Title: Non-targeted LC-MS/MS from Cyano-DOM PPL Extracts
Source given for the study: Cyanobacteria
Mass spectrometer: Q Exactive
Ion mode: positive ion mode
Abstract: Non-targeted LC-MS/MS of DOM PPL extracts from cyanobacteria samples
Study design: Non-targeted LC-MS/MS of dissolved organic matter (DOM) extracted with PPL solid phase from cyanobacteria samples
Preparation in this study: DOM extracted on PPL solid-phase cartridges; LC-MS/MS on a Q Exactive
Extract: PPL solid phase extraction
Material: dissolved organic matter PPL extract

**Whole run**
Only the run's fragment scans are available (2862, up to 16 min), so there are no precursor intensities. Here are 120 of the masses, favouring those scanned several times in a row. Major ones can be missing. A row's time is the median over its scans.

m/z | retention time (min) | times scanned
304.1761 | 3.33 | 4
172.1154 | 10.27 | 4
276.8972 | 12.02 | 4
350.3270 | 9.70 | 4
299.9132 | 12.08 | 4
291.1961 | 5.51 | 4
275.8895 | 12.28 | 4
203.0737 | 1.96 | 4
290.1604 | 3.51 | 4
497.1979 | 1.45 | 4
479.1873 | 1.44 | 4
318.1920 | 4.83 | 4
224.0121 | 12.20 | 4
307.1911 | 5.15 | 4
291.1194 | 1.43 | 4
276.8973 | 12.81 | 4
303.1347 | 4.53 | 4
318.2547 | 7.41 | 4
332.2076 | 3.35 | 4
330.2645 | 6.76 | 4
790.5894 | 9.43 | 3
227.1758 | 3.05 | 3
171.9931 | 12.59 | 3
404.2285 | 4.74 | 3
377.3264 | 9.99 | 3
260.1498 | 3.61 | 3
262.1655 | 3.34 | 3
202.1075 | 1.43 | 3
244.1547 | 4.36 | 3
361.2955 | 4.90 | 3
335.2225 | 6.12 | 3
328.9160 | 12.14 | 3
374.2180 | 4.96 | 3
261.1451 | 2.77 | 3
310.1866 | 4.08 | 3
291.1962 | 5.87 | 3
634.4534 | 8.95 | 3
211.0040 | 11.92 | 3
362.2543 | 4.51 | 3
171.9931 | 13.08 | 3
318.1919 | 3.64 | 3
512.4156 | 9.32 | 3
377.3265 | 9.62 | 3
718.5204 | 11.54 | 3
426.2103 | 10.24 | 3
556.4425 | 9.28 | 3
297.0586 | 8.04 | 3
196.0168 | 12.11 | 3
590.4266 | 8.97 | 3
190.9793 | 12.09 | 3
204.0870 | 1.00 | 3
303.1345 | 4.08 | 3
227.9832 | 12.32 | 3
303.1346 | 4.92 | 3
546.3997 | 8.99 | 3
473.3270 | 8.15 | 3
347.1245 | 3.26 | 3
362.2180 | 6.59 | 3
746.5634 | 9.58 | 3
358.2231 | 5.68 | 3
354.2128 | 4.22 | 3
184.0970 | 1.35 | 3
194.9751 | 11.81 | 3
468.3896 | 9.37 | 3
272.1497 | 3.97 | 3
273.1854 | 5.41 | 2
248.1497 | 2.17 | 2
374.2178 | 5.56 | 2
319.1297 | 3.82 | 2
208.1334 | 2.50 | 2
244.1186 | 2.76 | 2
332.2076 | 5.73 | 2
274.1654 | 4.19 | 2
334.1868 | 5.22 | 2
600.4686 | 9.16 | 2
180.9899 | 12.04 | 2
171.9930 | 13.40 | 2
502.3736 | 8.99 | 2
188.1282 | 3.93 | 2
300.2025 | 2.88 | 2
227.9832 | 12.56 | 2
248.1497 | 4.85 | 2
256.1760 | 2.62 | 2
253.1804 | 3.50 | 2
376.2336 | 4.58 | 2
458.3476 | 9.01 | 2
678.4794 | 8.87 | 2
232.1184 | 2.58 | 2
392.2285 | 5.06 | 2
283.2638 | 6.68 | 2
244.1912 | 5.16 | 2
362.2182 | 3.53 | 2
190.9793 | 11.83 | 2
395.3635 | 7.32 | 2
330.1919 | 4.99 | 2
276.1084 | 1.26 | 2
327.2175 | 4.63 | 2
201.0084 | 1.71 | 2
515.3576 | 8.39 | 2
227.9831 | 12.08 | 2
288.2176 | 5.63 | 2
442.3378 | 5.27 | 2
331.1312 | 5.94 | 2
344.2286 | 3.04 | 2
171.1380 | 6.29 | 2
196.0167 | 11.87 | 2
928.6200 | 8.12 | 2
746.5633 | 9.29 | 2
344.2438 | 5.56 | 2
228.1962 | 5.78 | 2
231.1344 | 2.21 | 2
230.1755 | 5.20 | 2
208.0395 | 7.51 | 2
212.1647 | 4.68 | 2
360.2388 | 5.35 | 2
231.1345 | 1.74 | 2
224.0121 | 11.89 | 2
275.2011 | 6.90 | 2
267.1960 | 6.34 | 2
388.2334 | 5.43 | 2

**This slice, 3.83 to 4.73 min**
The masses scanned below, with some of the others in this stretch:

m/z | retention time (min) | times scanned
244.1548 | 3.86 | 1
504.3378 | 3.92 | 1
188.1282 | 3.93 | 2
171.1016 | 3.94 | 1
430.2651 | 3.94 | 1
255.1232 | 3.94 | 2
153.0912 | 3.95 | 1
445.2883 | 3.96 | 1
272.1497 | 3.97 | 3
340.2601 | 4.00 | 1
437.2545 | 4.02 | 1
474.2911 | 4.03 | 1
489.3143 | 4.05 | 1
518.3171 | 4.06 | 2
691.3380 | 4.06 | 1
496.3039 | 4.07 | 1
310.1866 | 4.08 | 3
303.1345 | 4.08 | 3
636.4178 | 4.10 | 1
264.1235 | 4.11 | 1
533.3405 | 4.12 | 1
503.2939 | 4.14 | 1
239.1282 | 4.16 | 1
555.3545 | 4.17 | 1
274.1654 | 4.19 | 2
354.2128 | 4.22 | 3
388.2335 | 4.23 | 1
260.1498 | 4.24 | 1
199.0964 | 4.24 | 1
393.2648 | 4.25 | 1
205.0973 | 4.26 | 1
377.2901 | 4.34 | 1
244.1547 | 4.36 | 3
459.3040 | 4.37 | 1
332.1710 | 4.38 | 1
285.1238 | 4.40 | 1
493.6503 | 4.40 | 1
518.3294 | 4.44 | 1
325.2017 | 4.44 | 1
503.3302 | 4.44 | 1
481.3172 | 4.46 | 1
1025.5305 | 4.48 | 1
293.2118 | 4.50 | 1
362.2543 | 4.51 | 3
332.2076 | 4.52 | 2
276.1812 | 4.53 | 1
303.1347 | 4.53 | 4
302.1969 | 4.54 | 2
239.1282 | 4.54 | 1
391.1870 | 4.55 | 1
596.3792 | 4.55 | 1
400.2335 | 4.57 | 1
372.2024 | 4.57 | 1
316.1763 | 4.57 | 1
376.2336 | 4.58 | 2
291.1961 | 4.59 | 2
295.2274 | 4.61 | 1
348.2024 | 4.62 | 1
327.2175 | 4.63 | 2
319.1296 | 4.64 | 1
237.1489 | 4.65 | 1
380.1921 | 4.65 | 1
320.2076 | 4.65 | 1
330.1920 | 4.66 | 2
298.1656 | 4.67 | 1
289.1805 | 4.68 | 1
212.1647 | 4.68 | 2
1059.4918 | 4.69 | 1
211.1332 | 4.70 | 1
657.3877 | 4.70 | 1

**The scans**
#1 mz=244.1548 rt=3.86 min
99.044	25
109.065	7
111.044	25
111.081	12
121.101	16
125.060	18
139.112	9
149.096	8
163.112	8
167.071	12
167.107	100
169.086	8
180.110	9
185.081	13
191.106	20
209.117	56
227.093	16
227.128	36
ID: Composition C12H22NO4+; not identified further. A better scan would help confirm this. Estimated probability 0.98.
Fragment ions:
99.044 = C5H7O2+
109.065 = C7H9O+
111.044 = C6H7O2+
111.081 = C7H11O+
121.101 = C9H13+
125.060 = C7H9O2+
139.112 = C9H15O+
149.096 = C10H13O+
163.112 = C11H15O+
167.071 = C9H11O3+
167.107 = C10H15O2+ loss of C2H7NO2
169.086 = C9H13O3+ loss of C3H9NO
185.081 = C9H13O4+ loss of C3H9N
191.106 = C12H15O2+ loss of 2 H2O + NH3
209.117 = C12H17O3+ loss of H2O + NH3
227.128 = C12H19O4+ loss of NH3

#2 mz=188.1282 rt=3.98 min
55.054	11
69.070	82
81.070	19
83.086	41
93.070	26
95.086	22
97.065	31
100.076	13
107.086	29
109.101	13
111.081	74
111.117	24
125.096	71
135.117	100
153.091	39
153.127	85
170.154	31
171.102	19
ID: Composition C9H18NO3+; not identified further. Estimated probability 0.93.
Fragment ions:
55.054 = C4H7+
69.070 = C5H9+
81.070 = C6H9+
83.086 = C6H11+
93.070 = C7H9+
95.086 = C7H11+ loss of C2H7NO3
97.065 = C6H9O+ loss of C3H9NO2
107.086 = C8H11+
109.101 = C8H13+ loss of CH5NO3
111.081 = C7H11O+ loss of C2H7NO2
111.117 = C8H15+ loss of CH3NO3
125.096 = C8H13O+ loss of CH5NO2
153.091 = C9H13O2+ loss of H2O + NH3
171.102 = C9H15O3+ loss of NH3

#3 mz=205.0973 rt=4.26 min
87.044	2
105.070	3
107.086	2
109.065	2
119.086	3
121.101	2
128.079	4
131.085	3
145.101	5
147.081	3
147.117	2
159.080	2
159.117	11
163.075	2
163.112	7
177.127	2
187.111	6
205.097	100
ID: Likely formula C11H12N2O2 ([M+H]+, ion C11H13N2O2+).

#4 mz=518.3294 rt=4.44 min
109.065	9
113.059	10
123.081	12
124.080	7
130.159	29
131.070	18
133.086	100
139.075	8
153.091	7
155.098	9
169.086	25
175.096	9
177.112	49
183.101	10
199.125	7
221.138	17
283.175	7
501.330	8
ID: Fragments with one fitting formula: 133.086 C6H13O3+, 131.070 C6H11O3+, 130.159 C8H20N+, 123.081 C8H11O+, 109.065 C7H9O+. Commonly read as 133.086 (polyethylene glycol unit), though other structures fit. No confident formula. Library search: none.

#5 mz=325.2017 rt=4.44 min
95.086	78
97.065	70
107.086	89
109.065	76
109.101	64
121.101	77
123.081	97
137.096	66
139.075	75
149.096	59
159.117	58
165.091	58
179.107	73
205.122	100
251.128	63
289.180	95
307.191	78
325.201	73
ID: Composition C18H29O5+; not identified further. Estimated probability 1.00.
Fragment ions:
95.086 = C7H11+
97.065 = C6H9O+
107.086 = C8H11+
109.065 = C7H9O+
109.101 = C8H13+
121.101 = C9H13+
123.081 = C8H11O+
137.096 = C9H13O+
139.075 = C8H11O2+
149.096 = C10H13O+
159.117 = C12H15+
165.091 = C10H13O2+
179.107 = C11H15O2+
205.122 = C13H17O2+
251.128 = C14H19O4+ loss of C4H10O
289.180 = C18H25O3+ loss of 2 H2O
307.191 = C18H27O4+ loss of H2O
325.201 = precursor

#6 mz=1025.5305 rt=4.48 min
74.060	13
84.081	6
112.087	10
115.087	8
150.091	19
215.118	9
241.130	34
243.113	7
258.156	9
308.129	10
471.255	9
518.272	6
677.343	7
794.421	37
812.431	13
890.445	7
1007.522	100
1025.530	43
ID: Fragments with one fitting formula: 150.091 C9H12NO+, 115.087 C5H11N2O+, 112.087 C5H10N3+, 84.081 C5H10N+, 74.060 C3H8NO+. No confident formula. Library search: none.

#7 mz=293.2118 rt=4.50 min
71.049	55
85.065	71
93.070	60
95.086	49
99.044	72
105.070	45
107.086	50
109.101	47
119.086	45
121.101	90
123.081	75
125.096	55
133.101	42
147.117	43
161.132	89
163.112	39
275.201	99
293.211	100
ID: Composition C18H29O3+; not identified further. Estimated probability 1.00.
Fragment ions:
71.049 = C4H7O+
85.065 = C5H9O+
93.070 = C7H9+
95.086 = C7H11+
99.044 = C5H7O2+
105.070 = C8H9+
107.086 = C8H11+
109.101 = C8H13+
119.086 = C9H11+
121.101 = C9H13+
123.081 = C8H11O+
125.096 = C8H13O+
133.101 = C10H13+
147.117 = C11H15+
161.132 = C12H17+
163.112 = C11H15O+
275.201 = C18H27O2+ loss of H2O
293.211 = precursor

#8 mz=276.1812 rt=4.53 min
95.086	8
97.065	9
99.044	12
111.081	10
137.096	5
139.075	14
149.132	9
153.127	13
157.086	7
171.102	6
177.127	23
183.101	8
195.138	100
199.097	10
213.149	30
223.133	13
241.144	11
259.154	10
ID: Composition C13H26NO5+; not identified further. Estimated probability 1.00.
Fragment ions:
95.086 = C7H11+
97.065 = C6H9O+
99.044 = C5H7O2+
111.081 = C7H11O+
137.096 = C9H13O+
139.075 = C8H11O2+
149.132 = C11H17+
153.127 = C10H17O+
157.086 = C8H13O3+
171.102 = C9H15O3+
177.127 = C12H17O+
183.101 = C10H15O3+
195.138 = C12H19O2+
199.097 = C10H15O4+
213.149 = C12H21O3+ loss of CH5NO2
223.133 = C13H19O3+ loss of 2 H2O + NH3
241.144 = C13H21O4+ loss of H2O + NH3
259.154 = C13H23O5+ loss of NH3

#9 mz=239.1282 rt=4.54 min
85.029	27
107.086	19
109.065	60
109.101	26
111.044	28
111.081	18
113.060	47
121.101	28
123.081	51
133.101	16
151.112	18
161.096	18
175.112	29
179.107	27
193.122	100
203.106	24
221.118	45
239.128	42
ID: Composition C13H19O4+; not identified further. Estimated probability 1.00.
Fragment ions:
85.029 = C4H5O2+
107.086 = C8H11+
109.065 = C7H9O+
109.101 = C8H13+
111.044 = C6H7O2+
111.081 = C7H11O+
113.060 = C6H9O2+
121.101 = C9H13+
123.081 = C8H11O+
133.101 = C10H13+
151.112 = C10H15O+ loss of C3H4O3
161.096 = C11H13O+ loss of C2H6O3
175.112 = C12H15O+ loss of CH2O2 + H2O
179.107 = C11H15O2+ loss of C2H4O2
193.122 = C12H17O2+ loss of CH2O2
203.106 = C13H15O2+ loss of 2 H2O
221.118 = C13H17O3+ loss of H2O
239.128 = precursor

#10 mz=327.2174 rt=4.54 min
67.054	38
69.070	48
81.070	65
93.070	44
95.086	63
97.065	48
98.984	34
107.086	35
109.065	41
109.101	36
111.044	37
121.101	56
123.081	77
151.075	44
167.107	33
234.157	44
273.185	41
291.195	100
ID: Composition C18H31O5+; not identified further. Estimated probability 1.00.
Fragment ions:
67.054 = C5H7+
69.070 = C5H9+
81.070 = C6H9+
93.070 = C7H9+
95.086 = C7H11+
97.065 = C6H9O+
107.086 = C8H11+
109.065 = C7H9O+
109.101 = C8H13+
111.044 = C6H7O2+
121.101 = C9H13+
123.081 = C8H11O+
151.075 = C9H11O2+
167.107 = C10H15O2+
273.185 = C18H25O2+ loss of 3 H2O
291.195 = C18H27O3+ loss of 2 H2O

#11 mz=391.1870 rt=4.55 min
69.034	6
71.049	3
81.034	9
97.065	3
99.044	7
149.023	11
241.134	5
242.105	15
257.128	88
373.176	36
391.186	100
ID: Likely formula C20H26N2O6 ([M+H]+, ion C20H27N2O6+). Estimated probability 0.76.
Fragment ions:
69.034 = C4H5O+
81.034 = C5H5O+
99.044 = C5H7O2+
149.023 = C8H5O3+
241.134 = C15H17N2O+
242.105 = C14H14N2O2+•
257.128 = C15H17N2O2+
373.176 = C20H25N2O5+ loss of H2O
391.186 = precursor

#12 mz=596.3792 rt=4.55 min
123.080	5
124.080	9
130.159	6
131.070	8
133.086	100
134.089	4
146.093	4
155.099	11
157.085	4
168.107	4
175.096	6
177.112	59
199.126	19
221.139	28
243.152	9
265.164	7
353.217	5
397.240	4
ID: Fragments with one fitting formula: 133.086 C6H13O3+, 130.159 C8H20N+. Commonly read as 133.086 (polyethylene glycol unit), though other structures fit. No confident formula. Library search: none.

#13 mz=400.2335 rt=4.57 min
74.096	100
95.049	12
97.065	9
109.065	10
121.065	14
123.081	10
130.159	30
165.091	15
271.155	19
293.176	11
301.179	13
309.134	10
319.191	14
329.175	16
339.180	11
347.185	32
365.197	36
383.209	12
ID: Composition C20H34NO7+; not identified further. Estimated probability 0.94.
Fragment ions:
95.049 = C6H7O+
97.065 = C6H9O+
109.065 = C7H9O+
121.065 = C8H9O+
123.081 = C8H11O+
165.091 = C10H13O2+
271.155 = C14H23O5+
293.176 = C17H25O4+
301.179 = C19H25O3+
319.191 = C19H27O4+
329.175 = C20H25O4+
339.180 = C18H27O6+ loss of C2H7NO
347.185 = C20H27O5+ loss of 2 H2O + NH3
365.197 = C20H29O6+ loss of H2O + NH3

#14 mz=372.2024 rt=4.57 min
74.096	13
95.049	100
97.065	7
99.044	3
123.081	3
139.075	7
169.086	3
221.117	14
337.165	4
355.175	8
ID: Composition C18H30NO7+; not identified further. Estimated probability 0.99.
Fragment ions:
95.049 = C6H7O+
97.065 = C6H9O+
139.075 = C8H11O2+
221.117 = C13H17O3+
355.175 = C18H27O7+ loss of NH3

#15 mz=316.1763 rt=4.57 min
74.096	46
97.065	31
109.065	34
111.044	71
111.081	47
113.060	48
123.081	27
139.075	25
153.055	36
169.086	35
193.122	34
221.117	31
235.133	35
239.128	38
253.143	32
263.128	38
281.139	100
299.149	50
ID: Composition C15H26NO6+; not identified further. Estimated probability 1.00.
Fragment ions:
97.065 = C6H9O+
109.065 = C7H9O+
111.044 = C6H7O2+
111.081 = C7H11O+
113.060 = C6H9O2+
123.081 = C8H11O+
139.075 = C8H11O2+
153.055 = C8H9O3+
169.086 = C9H13O3+
193.122 = C12H17O2+
221.117 = C13H17O3+
235.133 = C14H19O3+
239.128 = C13H19O4+ loss of C2H7NO2
253.143 = C14H21O4+ loss of CH5NO2
263.128 = C15H19O4+ loss of 2 H2O + NH3
281.139 = C15H21O5+ loss of H2O + NH3
299.149 = C15H23O6+ loss of NH3

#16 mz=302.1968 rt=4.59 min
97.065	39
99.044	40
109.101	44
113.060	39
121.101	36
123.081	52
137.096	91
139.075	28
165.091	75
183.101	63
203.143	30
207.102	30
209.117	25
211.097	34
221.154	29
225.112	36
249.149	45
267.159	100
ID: Composition C15H28NO5+; not identified further. Estimated probability 1.00.
Fragment ions:
97.065 = C6H9O+
99.044 = C5H7O2+
109.101 = C8H13+
113.060 = C6H9O2+
121.101 = C9H13+
123.081 = C8H11O+
137.096 = C9H13O+
139.075 = C8H11O2+
165.091 = C10H13O2+
183.101 = C10H15O3+
203.143 = C14H19O+
207.102 = C12H15O3+
209.117 = C12H17O3+
221.154 = C14H21O2+
225.112 = C12H17O4+
249.149 = C15H21O3+ loss of 2 H2O + NH3
267.159 = C15H23O4+ loss of H2O + NH3

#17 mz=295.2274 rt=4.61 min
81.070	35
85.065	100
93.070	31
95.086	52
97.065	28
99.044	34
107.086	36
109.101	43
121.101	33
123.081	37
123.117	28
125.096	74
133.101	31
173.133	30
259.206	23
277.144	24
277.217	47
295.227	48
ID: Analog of 1-methyl-4-(6-methylhept-5-en-2-yl)-2,3-dioxabicyclo[2.2.2]oct-5-ene (CC(C)=CCCC(C)C12C=CC(C)(CC1)OO2); mass difference +58.0419, +C3H6O. Likely C18H30O3, observed as [M+H]+. The scaffold is a hypothesis.
Fragment ions:
81.070 = C6H9+
85.065 = C5H9O+
93.070 = C7H9+
95.086 = C7H11+
97.065 = C6H9O+
107.086 = C8H11+
109.101 = C8H13+
121.101 = C9H13+
123.081 = C8H11O+
123.117 = C9H15+
125.096 = C8H13O+
133.101 = C10H13+
259.206 = C18H27O+ loss of 2 H2O
277.217 = C18H29O2+ loss of H2O
295.227 = precursor

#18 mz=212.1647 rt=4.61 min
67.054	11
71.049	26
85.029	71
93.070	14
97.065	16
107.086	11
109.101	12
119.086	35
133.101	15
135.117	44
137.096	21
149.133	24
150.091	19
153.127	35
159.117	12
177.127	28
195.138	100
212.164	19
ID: Composition C12H22NO2+; not identified further. Estimated probability 0.96.
Fragment ions:
67.054 = C5H7+
71.049 = C4H7O+
85.029 = C4H5O2+
93.070 = C7H9+
97.065 = C6H9O+
107.086 = C8H11+
109.101 = C8H13+
119.086 = C9H11+
133.101 = C10H13+
135.117 = C10H15+ loss of C2H7NO2
137.096 = C9H13O+ loss of C3H9NO
149.133 = C11H17+ loss of CH5NO2
150.091 = C9H12NO+
153.127 = C10H17O+ loss of C2H5NO
159.117 = C12H15+ loss of 2 H2O + NH3
177.127 = C12H17O+ loss of H2O + NH3
195.138 = C12H19O2+ loss of NH3
212.164 = precursor

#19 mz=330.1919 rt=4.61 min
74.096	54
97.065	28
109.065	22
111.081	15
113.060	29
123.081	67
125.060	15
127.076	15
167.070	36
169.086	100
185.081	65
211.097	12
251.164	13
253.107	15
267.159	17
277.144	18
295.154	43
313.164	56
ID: Composition C16H28NO6+; not identified further. Estimated probability 1.00.
Fragment ions:
97.065 = C6H9O+
109.065 = C7H9O+
111.081 = C7H11O+
113.060 = C6H9O2+
123.081 = C8H11O+
125.060 = C7H9O2+
127.076 = C7H11O2+
167.070 = C9H11O3+
169.086 = C9H13O3+
185.081 = C9H13O4+
211.097 = C11H15O4+
251.164 = C15H23O3+ loss of CH5NO3
253.107 = C13H17O5+
267.159 = C15H23O4+ loss of CH5NO2
277.144 = C16H21O4+ loss of 2 H2O + NH3
295.154 = C16H23O5+ loss of H2O + NH3
313.164 = C16H25O6+ loss of NH3

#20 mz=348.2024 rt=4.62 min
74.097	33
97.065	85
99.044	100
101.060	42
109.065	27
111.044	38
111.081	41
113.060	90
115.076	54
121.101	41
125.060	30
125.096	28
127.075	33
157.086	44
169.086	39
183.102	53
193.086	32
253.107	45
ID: Best ion formula, uncertain: C16H30NO7+. Estimated probability 0.82.
Fragment ions:
97.065 = C6H9O+
99.044 = C5H7O2+
101.060 = C5H9O2+
109.065 = C7H9O+
111.044 = C6H7O2+
111.081 = C7H11O+
113.060 = C6H9O2+
115.076 = C6H11O2+
121.101 = C9H13+
125.060 = C7H9O2+
125.096 = C8H13O+
127.075 = C7H11O2+
157.086 = C8H13O3+
169.086 = C9H13O3+
183.102 = C10H15O3+
253.107 = C13H17O5+

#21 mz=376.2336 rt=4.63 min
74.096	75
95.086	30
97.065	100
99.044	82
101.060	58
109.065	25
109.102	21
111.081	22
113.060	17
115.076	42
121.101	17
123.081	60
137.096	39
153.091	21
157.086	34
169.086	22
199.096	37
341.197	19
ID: Composition C18H34NO7+; not identified further. Estimated probability 0.98.
Fragment ions:
95.086 = C7H11+
97.065 = C6H9O+
99.044 = C5H7O2+
101.060 = C5H9O2+
109.065 = C7H9O+
109.102 = C8H13+
111.081 = C7H11O+
113.060 = C6H9O2+
115.076 = C6H11O2+
121.101 = C9H13+
123.081 = C8H11O+
137.096 = C9H13O+
153.091 = C9H13O2+
157.086 = C8H13O3+
169.086 = C9H13O3+
199.096 = C10H15O4+
341.197 = C18H29O6+ loss of H2O + NH3

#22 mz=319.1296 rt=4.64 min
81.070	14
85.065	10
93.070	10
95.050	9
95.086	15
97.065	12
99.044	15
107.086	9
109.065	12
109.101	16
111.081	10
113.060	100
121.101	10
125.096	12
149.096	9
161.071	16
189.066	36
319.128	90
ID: Best ion formula, uncertain: C16H19N2O5+. This ion alone may not settle the call. Estimated probability 0.89.
Fragment ions:
81.070 = C6H9+
85.065 = C5H9O+
93.070 = C7H9+
95.050 = C6H7O+
95.086 = C7H11+
97.065 = C6H9O+
99.044 = C5H7O2+
107.086 = C8H11+
109.065 = C7H9O+
109.101 = C8H13+
111.081 = C7H11O+
113.060 = C6H9O2+
121.101 = C9H13+
125.096 = C8H13O+
149.096 = C10H13O+
161.071 = C9H9N2O+
189.066 = C10H9N2O2+
319.128 = precursor

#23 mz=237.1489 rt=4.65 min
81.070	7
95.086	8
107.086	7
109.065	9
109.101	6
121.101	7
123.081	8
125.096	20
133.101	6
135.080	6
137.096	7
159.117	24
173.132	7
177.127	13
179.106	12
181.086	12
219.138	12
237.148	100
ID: Likely formula C14H20O3 ([M+H]+, ion C14H21O3+). Estimated probability 0.86.
Fragment ions:
81.070 = C6H9+
95.086 = C7H11+
107.086 = C8H11+
109.065 = C7H9O+
109.101 = C8H13+
121.101 = C9H13+
123.081 = C8H11O+
125.096 = C8H13O+
133.101 = C10H13+
135.080 = C9H11O+
137.096 = C9H13O+
159.117 = C12H15+ loss of C2H6O3
173.132 = C13H17+ loss of CH2O2 + H2O
177.127 = C12H17O+ loss of C2H4O2
179.106 = C11H15O2+ loss of C3H6O
181.086 = C10H13O3+ loss of C4H8
219.138 = C14H19O2+ loss of H2O
237.148 = precursor

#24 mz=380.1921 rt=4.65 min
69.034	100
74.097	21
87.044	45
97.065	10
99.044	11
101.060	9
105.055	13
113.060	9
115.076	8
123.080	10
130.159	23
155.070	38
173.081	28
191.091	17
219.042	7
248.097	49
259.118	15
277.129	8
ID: Composition C16H30NO9+; not identified further. Estimated probability 0.99.
Fragment ions:
69.034 = C4H5O+
87.044 = C4H7O2+
97.065 = C6H9O+
99.044 = C5H7O2+
101.060 = C5H9O2+
105.055 = C4H9O3+
113.060 = C6H9O2+
115.076 = C6H11O2+
123.080 = C8H11O+
155.070 = C8H11O3+
173.081 = C8H13O4+
191.091 = C8H15O5+
259.118 = C12H19O6+
277.129 = C12H21O7+

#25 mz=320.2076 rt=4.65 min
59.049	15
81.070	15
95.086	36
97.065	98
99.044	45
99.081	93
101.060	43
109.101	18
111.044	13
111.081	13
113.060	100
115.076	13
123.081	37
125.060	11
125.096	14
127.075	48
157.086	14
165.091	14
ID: Likely formula C15H26O6 ([M+NH4]+, ion C15H30NO6+). Estimated probability 0.96.
Fragment ions:
59.049 = C3H7O+
81.070 = C6H9+
95.086 = C7H11+
97.065 = C6H9O+
99.044 = C5H7O2+
99.081 = C6H11O+
101.060 = C5H9O2+
109.101 = C8H13+
111.044 = C6H7O2+
111.081 = C7H11O+
113.060 = C6H9O2+
115.076 = C6H11O2+
123.081 = C8H11O+
125.060 = C7H9O2+
125.096 = C8H13O+
127.075 = C7H11O2+
157.086 = C8H13O3+
165.091 = C10H13O2+
Possible structures for C15H26O6 [M+NH4]+ (probability):
0.21 CC1(C)OCC(C2OC(C)(C)OC2C2COC(C)(C)O2)O1
0.79 other

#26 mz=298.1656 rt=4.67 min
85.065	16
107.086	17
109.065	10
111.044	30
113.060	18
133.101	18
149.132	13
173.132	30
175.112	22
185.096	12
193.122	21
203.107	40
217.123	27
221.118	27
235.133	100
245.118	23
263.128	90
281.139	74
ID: Composition C15H24NO5+; not identified further. Estimated probability 1.00.
Fragment ions:
85.065 = C5H9O+
107.086 = C8H11+
109.065 = C7H9O+
111.044 = C6H7O2+
113.060 = C6H9O2+
133.101 = C10H13+
149.132 = C11H17+
173.132 = C13H17+
175.112 = C12H15O+
185.096 = C13H13O+
193.122 = C12H17O2+
203.107 = C13H15O2+
217.123 = C14H17O2+
221.118 = C13H17O3+ loss of C2H7NO2
235.133 = C14H19O3+ loss of CH5NO2
245.118 = C15H17O3+ loss of 2 H2O + NH3
263.128 = C15H19O4+ loss of H2O + NH3
281.139 = C15H21O5+ loss of NH3

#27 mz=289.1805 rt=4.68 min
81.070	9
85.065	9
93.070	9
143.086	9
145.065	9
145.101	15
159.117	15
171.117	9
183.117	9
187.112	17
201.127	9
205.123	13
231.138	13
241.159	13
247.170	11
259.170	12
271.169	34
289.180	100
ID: Composition C18H25O3+; not identified further. Estimated probability 1.00.
Fragment ions:
81.070 = C6H9+
85.065 = C5H9O+
93.070 = C7H9+
143.086 = C11H11+
145.065 = C10H9O+
145.101 = C11H13+
159.117 = C12H15+
171.117 = C13H15+
183.117 = C14H15+
187.112 = C13H15O+
201.127 = C14H17O+ loss of C4H8O2
205.123 = C13H17O2+ loss of C5H8O
231.138 = C15H19O2+ loss of C3H6O
241.159 = C17H21O+ loss of CH4O2
247.170 = C16H23O2+ loss of C2H2O
259.170 = C17H23O2+ loss of CH2O
271.169 = C18H23O2+ loss of H2O
289.180 = precursor

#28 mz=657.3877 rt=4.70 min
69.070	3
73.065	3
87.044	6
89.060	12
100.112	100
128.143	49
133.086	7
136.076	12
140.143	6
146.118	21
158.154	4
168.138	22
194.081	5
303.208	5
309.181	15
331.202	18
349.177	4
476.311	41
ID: Fragments with one fitting formula: 168.138 C10H18NO+, 146.118 C7H16NO2+, 140.143 C9H18N+, 136.076 C8H10NO+, 133.086 C6H13O3+, 128.143 C8H18N+, 100.112 C6H14N+, 89.060 C4H9O2+, 87.044 C4H7O2+. Tentative formulas, best first: C35H53N4O8+ 0.08. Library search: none.

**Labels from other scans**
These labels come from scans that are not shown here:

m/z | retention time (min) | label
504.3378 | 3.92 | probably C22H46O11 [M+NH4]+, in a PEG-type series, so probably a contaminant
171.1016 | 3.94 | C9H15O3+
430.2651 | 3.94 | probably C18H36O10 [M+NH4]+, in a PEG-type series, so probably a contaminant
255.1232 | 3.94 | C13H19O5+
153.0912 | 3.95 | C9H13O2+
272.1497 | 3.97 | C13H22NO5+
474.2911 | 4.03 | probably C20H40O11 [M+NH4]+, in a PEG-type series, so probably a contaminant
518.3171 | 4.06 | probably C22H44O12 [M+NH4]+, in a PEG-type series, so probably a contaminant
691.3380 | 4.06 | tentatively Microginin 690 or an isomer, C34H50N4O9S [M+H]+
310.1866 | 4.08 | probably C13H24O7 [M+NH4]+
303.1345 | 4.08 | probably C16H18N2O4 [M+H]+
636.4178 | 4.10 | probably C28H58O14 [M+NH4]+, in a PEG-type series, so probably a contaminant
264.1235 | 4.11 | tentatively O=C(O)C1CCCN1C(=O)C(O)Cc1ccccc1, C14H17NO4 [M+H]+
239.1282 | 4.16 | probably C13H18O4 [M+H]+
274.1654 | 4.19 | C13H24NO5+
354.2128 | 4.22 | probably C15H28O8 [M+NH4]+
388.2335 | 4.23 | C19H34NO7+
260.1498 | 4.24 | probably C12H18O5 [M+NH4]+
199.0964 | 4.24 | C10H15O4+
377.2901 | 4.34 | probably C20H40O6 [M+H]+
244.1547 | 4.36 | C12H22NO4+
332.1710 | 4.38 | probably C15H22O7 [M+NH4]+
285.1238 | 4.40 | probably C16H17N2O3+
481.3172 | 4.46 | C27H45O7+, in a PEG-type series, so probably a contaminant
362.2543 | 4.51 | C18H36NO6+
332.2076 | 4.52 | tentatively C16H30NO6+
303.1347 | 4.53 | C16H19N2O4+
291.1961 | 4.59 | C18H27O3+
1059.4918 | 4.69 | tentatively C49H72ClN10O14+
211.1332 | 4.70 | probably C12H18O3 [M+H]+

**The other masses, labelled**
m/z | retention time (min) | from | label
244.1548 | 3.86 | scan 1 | probably C12H22NO4+
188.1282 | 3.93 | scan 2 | C9H18NO3+
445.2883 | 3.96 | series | likely an ethoxylated polymer, in a series 44.026 Da apart in neutral mass
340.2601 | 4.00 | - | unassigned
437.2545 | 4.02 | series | likely an ethoxylated polymer, in a series 44.026 Da apart in neutral mass
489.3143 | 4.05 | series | likely an ethoxylated polymer, in a series 44.026 Da apart in neutral mass
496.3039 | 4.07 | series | likely an ethoxylated polymer, in a series 44.026 Da apart in neutral mass
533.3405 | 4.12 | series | likely an ethoxylated polymer, in a series 44.026 Da apart in neutral mass
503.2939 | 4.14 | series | likely an ethoxylated polymer, in a series 44.026 Da apart in neutral mass
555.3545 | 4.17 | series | likely an ethoxylated polymer, in a series 44.026 Da apart in neutral mass
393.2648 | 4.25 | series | likely an ethoxylated polymer, in a series 44.026 Da apart in neutral mass
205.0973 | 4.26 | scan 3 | probably C11H12N2O2 [M+H]+
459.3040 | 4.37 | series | likely an ethoxylated polymer, in a series 44.026 Da apart in neutral mass
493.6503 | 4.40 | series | likely an ethoxylated polymer, in a series 44.026 Da apart in neutral mass
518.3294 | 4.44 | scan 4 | unassigned
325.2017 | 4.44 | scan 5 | C18H29O5+
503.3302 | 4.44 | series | likely an ethoxylated polymer, in a series 44.026 Da apart in neutral mass
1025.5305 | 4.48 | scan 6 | unassigned
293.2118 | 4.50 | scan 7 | C18H29O3+
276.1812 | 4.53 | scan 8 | C13H26NO5+
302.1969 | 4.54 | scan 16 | C15H28NO5+
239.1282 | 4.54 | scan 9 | C13H19O4+
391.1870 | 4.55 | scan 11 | probably C20H26N2O6 [M+H]+
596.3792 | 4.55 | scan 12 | unassigned
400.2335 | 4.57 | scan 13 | C20H34NO7+
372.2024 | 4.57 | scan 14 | C18H30NO7+
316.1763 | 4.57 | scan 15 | C15H26NO6+
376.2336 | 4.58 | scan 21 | C18H34NO7+
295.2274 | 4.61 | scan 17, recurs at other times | probably C18H30O3 [M+H]+ (perhaps background, or a peak's tail)
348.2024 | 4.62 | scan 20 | tentatively C16H30NO7+
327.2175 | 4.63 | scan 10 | C18H31O5+
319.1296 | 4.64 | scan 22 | tentatively C16H19N2O5+
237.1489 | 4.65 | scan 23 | probably C14H20O3 [M+H]+
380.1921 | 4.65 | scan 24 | C16H30NO9+
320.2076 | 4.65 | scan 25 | probably C15H26O6 [M+NH4]+
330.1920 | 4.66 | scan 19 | C16H28NO6+
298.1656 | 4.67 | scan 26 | C15H24NO5+
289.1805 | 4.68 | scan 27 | C18H25O3+
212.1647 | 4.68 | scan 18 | C12H22NO2+
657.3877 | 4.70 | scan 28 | unassigned